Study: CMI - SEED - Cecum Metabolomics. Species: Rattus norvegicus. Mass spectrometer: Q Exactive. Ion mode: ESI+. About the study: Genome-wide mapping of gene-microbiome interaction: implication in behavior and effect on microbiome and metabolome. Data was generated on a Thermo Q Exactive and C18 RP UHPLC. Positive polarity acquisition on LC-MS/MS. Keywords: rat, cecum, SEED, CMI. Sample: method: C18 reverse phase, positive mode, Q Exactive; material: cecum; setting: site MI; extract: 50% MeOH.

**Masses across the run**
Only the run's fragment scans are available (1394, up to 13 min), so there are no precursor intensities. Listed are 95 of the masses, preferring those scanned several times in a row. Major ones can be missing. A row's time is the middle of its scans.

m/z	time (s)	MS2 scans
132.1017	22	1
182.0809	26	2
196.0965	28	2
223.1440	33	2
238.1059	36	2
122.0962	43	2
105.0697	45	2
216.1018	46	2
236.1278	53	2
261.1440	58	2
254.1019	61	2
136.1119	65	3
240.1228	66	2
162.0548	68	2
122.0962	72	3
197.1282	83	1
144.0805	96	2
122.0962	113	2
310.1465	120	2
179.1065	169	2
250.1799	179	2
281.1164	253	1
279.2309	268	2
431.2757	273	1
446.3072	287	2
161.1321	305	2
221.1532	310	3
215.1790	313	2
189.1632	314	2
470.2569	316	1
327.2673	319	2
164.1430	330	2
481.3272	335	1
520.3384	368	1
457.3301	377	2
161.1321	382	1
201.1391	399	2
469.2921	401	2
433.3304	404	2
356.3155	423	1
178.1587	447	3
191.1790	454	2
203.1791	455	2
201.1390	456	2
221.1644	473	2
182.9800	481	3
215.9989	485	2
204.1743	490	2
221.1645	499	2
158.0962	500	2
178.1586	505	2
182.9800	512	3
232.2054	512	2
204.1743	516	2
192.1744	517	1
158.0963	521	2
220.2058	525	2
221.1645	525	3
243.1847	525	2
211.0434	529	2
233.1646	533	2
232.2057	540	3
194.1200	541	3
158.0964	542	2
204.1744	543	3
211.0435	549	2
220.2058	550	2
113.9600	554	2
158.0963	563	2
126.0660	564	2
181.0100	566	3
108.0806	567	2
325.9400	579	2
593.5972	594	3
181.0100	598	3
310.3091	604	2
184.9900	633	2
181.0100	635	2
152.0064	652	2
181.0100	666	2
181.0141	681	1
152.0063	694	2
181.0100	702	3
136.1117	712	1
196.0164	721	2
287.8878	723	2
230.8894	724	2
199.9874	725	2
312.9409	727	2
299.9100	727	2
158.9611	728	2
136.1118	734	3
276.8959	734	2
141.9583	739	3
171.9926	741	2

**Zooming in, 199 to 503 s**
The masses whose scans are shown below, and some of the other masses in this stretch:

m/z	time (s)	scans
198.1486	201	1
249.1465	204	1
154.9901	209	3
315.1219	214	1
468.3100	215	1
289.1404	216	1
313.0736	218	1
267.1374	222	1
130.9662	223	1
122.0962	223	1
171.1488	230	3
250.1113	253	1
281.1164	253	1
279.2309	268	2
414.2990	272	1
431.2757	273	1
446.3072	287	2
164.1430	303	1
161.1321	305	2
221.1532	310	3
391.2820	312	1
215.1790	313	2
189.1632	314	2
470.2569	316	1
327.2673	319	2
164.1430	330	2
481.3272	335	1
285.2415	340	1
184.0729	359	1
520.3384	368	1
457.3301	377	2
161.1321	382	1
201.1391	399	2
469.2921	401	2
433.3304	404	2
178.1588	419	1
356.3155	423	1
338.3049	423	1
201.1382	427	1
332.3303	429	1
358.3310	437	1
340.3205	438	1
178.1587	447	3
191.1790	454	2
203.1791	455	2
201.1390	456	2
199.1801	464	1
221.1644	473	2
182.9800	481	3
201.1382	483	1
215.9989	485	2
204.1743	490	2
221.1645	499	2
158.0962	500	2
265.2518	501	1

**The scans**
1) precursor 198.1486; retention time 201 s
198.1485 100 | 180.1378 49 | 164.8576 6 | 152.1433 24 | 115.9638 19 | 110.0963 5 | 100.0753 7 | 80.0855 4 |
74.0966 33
Ion formula C11H20NO2+; adduct and structure open. Estimated probability 0.99.
Peaks:
198.1485 = C11H20NO2+ (precursor)
180.1378 = C11H18NO+
152.1433 = C10H18N+
110.0963 = C7H12N+
100.0753 = C5H10NO+
74.0966 = C4H12N+

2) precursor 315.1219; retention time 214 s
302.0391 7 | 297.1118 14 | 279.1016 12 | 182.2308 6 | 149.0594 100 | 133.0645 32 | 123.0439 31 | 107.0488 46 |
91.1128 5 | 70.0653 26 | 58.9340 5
Ion C18H19O5+; neutral C18H18O5, RDBE 10; structure open.
Peaks:
297.1118 = C18H17O4+
279.1016 = C18H15O3+
149.0594 = C9H9O2+
133.0645 = C9H9O+
123.0439 = C7H7O2+
107.0488 = C7H7O+

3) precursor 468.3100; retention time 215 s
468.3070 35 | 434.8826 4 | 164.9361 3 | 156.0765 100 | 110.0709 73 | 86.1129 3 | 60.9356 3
Fragments with one fitting formula: 156.0765 C6H10N3O2+, 110.0709 C5H8N3+.

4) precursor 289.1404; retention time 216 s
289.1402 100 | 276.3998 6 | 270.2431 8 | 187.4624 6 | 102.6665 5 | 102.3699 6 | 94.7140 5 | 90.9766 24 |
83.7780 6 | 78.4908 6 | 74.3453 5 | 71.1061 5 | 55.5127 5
Best ion formula, uncertain: C15H22NaO4+. This ion alone may not settle the call.

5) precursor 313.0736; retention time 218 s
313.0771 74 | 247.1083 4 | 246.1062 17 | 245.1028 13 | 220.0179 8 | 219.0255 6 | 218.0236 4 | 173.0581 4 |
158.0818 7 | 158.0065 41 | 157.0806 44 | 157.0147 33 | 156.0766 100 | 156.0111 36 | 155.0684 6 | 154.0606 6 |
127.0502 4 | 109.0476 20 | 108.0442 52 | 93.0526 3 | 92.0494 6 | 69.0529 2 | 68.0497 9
Fragments with one fitting formula: 156.0766 C6H10N3O2+, 154.0606 C6H8N3O2+, 108.0442 C6H6NO+, 92.0494 C6H6N+, 68.0497 C4H6N+.

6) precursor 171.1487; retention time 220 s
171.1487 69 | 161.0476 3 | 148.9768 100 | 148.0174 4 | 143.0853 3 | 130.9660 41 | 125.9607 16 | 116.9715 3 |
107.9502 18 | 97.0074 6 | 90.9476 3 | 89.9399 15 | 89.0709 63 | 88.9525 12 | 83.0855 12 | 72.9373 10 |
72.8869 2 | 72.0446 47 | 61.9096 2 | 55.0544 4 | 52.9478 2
Best ion formula, uncertain: C9H19N2O+.

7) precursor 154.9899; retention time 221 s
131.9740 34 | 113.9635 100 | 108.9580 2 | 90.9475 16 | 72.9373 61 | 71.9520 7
Likely inorganic or metal-containing ion. Estimated probability 0.80.

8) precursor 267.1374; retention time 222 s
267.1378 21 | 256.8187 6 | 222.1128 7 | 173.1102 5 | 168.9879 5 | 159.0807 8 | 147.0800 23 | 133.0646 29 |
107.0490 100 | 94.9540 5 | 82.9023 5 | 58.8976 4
Ion C18H19O2+, likely [M+H]+ of C18H18O2; structure open. Estimated probability 0.75.
Peaks:
267.1378 = C18H19O2+ (precursor)
159.0807 = C11H11O+
147.0800 = C10H11O+
133.0646 = C9H9O+
107.0490 = C7H7O+
Chance of each structure for C18H18O2 [M+H]+:
4b,5,6,10b,11,12-hexahydrochrysene-2,8-diol, Oc1ccc2c(c1)CCC1c3ccc(O)cc3CCC21: 8%
Oc1ccc2c(c1)CCC1(C2)Cc2ccc(O)cc2C1: 5%
Oc1ccc2c(c1)CC1(CC2)Cc2ccc(O)cc2C1: 4%
something else: 83%

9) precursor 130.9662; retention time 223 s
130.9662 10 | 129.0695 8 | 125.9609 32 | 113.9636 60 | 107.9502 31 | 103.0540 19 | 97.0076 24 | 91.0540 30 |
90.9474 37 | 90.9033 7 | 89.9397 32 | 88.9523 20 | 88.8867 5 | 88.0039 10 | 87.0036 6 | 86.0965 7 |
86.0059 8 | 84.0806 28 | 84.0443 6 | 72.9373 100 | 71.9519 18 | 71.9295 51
Likely inorganic or metal-containing ion. Estimated probability 0.80.

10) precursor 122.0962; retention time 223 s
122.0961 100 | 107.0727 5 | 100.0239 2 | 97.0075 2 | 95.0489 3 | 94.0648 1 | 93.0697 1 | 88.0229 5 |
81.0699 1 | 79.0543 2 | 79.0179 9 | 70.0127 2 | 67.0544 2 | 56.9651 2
Ion C8H12N+, likely [M+H]+ of C8H11N; structure open.

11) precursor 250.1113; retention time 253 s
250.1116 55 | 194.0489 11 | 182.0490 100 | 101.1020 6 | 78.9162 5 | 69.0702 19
Ion C11H16N5S+, likely [M+H]+ of C11H15N5S; structure open. Estimated probability 0.97.
Peaks:
250.1116 = C11H16N5S+ (precursor)
194.0489 = C7H8N5S+
182.0490 = C6H8N5S+
69.0702 = C5H9+
Chance of each structure for C11H15N5S [M+H]+:
N-(3-methylbut-2-enyl)-2-methylsulfanyl-7H-purin-6-amine, CSc1nc(NCC=C(C)C)c2[nH]cnc2n1: 22%
something else: 78%

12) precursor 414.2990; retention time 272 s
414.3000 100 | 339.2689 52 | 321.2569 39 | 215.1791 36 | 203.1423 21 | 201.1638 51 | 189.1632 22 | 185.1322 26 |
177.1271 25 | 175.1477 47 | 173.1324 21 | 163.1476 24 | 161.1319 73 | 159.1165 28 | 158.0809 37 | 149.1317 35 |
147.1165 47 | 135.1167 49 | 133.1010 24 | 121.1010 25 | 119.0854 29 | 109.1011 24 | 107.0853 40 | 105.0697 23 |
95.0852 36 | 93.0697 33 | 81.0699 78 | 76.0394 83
Ion formula C26H40NO3+; adduct and structure open. Estimated probability 1.00. Likely class: Steroids and steroid derivatives.
Peaks:
414.3000 = C26H40NO3+ (precursor)
339.2689 = C24H35O+
321.2569 = C24H33+
215.1791 = C16H23+
203.1423 = C14H19O+
201.1638 = C15H21+
189.1632 = C14H21+
185.1322 = C14H17+
177.1271 = C12H17O+
175.1477 = C13H19+
173.1324 = C13H17+
163.1476 = C12H19+
161.1319 = C12H17+
159.1165 = C12H15+
158.0809 = C7H12NO3+
149.1317 = C11H17+
147.1165 = C11H15+
135.1167 = C10H15+
133.1010 = C10H13+
121.1010 = C9H13+
119.0854 = C9H11+
109.1011 = C8H13+
107.0853 = C8H11+
105.0697 = C8H9+
95.0852 = C7H11+
93.0697 = C7H9+
81.0699 = C6H9+
76.0394 = C2H6NO2+

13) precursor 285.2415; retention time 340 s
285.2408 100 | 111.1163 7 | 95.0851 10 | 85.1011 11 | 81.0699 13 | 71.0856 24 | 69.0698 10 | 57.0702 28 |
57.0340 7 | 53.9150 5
Ion formula C17H33O3+; adduct and structure open. Estimated probability 1.00. Likely class: Glycerolipids.
Peaks:
285.2408 = C17H33O3+ (precursor)
111.1163 = C8H15+
95.0851 = C7H11+
85.1011 = C6H13+
81.0699 = C6H9+
71.0856 = C5H11+
69.0698 = C5H9+
57.0702 = C4H9+
57.0340 = C3H5O+

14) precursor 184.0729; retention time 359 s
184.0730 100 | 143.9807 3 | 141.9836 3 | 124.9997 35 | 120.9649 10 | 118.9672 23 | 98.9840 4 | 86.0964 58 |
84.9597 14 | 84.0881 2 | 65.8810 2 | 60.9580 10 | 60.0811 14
Ion formula C5H15NO4P+; adduct and structure open. Estimated probability 1.00. Likely class: Organonitrogen compounds.
Peaks:
184.0730 = C5H15NO4P+ (precursor)
124.9997 = C2H6O4P+
98.9840 = H4O4P+
86.0964 = C5H12N+
60.0811 = C3H10N+

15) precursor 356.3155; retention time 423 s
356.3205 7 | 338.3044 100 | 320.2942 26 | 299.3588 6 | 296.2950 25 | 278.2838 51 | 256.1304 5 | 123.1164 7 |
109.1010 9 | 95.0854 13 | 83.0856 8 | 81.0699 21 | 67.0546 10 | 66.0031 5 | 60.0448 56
Likely the lipid Cer 21:1;O2 (C21H41NO3, [M+H]+). Estimated probability 0.90.
Peaks:
338.3044 = C21H40NO2+
320.2942 = C21H38NO+
296.2950 = C19H38NO+
278.2838 = C19H36N+
123.1164 = C9H15+
109.1010 = C8H13+
95.0854 = C7H11+
83.0856 = C6H11+
81.0699 = C6H9+
67.0546 = C5H7+
60.0448 = C2H6NO+

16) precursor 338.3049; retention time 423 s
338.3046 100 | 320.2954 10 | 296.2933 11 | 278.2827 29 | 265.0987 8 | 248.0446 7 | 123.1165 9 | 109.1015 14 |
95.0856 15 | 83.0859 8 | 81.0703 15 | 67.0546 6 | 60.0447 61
Elutes with scan 15, and the two masses fit one molecule, C21H41NO3, as [M+H]+ there and [M+H-H2O]+ here. The ion is then C21H40NO2+.
Peaks:
338.3046 = C21H40NO2+ (precursor)
320.2954 = C21H38NO+
296.2933 = C19H38NO+
278.2827 = C19H36N+
123.1165 = C9H15+
109.1015 = C8H13+
95.0856 = C7H11+
83.0859 = C6H11+
81.0703 = C6H9+
67.0546 = C5H7+
60.0447 = C2H6NO+

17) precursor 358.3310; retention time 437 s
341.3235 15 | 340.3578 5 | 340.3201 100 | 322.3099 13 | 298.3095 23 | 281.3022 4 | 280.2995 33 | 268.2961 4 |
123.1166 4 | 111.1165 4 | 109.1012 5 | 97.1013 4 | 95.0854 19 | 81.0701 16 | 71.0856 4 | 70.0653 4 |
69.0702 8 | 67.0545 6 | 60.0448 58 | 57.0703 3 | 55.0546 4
[M+H]+ of Cer 21:0;O2, C21H43NO3. Estimated probability 0.97.
Peaks:
340.3201 = C21H42NO2+
322.3099 = C21H40NO+
298.3095 = C19H40NO+
280.2995 = C19H38N+
111.1165 = C8H15+
109.1012 = C8H13+
97.1013 = C7H13+
95.0854 = C7H11+
81.0701 = C6H9+
70.0653 = C4H8N+
69.0702 = C5H9+
67.0545 = C5H7+
60.0448 = C2H6NO+

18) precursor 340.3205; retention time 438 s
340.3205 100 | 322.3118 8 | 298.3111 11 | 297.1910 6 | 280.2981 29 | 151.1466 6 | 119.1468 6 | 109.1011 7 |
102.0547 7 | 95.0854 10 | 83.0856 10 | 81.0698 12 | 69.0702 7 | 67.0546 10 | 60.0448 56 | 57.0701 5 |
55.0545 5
Elutes with scan 17, and the two masses fit one molecule, C21H43NO3, as [M+H]+ there and [M+H-H2O]+ here. That would make the ion C21H42NO2+.
Peaks:
340.3205 = C21H42NO2+ (precursor)
298.3111 = C19H40NO+
109.1011 = C8H13+
102.0547 = C4H8NO2+
95.0854 = C7H11+
83.0856 = C6H11+
81.0698 = C6H9+
69.0702 = C5H9+
67.0546 = C5H7+
60.0448 = C2H6NO+
57.0701 = C4H9+
55.0545 = C4H7+

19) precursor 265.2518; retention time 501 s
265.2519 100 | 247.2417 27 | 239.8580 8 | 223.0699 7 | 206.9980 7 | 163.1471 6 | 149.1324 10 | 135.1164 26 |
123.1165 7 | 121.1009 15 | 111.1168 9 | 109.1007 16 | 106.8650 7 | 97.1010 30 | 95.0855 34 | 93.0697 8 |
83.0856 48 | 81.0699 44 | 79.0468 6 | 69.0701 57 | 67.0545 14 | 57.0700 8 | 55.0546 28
Ion formula C18H33O+; adduct and structure open. Estimated probability 1.00. Likely class: Fatty Acyls.
Peaks:
265.2519 = C18H33O+ (precursor)
247.2417 = C18H31+
163.1471 = C12H19+
149.1324 = C11H17+
135.1164 = C10H15+
123.1165 = C9H15+
121.1009 = C9H13+
111.1168 = C8H15+
109.1007 = C8H13+
97.1010 = C7H13+
95.0855 = C7H11+
93.0697 = C7H9+
83.0856 = C6H11+
81.0699 = C6H9+
69.0701 = C5H9+
67.0545 = C5H7+
57.0700 = C4H9+
55.0546 = C4H7+

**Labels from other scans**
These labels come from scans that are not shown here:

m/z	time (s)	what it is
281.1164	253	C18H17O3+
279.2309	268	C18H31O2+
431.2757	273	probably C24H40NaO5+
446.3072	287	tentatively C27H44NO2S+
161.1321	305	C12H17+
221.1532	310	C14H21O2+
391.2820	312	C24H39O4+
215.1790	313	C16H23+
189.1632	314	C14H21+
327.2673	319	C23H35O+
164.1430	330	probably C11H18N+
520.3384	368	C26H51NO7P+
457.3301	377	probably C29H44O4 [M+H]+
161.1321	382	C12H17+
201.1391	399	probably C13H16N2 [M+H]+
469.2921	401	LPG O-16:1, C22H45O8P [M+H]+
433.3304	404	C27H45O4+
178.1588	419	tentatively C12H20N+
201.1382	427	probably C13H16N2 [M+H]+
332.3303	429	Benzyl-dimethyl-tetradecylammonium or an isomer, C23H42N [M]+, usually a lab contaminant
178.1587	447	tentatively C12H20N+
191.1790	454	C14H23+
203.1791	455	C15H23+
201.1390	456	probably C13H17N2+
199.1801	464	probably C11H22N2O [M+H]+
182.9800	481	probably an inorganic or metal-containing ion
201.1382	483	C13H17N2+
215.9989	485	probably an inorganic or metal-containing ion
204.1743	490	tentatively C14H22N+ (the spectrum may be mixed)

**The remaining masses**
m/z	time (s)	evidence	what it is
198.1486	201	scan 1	C11H20NO2+
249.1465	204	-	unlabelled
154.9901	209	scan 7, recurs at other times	probably an inorganic or metal-containing ion (perhaps background, or a peak's tail)
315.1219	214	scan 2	C18H19O5+
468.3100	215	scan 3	unlabelled
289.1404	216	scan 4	tentatively C15H22NaO4+
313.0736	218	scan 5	unlabelled
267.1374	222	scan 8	probably C18H18O2 [M+H]+
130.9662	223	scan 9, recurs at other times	probably an inorganic or metal-containing ion (perhaps background, or a peak's tail)
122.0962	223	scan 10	probably C8H11N [M+H]+
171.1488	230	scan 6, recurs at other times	tentatively C9H19N2O+ (perhaps background, or a peak's tail)
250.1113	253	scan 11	probably C11H15N5S [M+H]+
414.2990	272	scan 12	C26H40NO3+
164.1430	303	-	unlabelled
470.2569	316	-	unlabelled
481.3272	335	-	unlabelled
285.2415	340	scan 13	C17H33O3+
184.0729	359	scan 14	C5H15NO4P+
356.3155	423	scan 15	likely Cer 21:1;O2, C21H41NO3 [M+H]+
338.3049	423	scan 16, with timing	probably [M+H-H2O]+ of the molecule that gives 356.3155 (likely Cer 21:1;O2)
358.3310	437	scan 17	Cer 21:0;O2, C21H43NO3 [M+H]+
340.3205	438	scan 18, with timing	probably [M+H-H2O]+ of the molecule that gives 358.3310 (Cer 21:0;O2)
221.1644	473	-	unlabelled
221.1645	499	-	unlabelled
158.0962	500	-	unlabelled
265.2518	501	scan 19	C18H33O+

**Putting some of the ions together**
- At 423 s, 2 masses probably come from one molecule, likely Cer 21:1;O2 (C21H41NO3): 356.3155 [M+H]+ and 338.3049 [M+H-H2O]+.
- At 437 s, 2 masses probably come from one molecule, Cer 21:0;O2 (C21H43NO3): 358.3310 [M+H]+ and 340.3205 [M+H-H2O]+.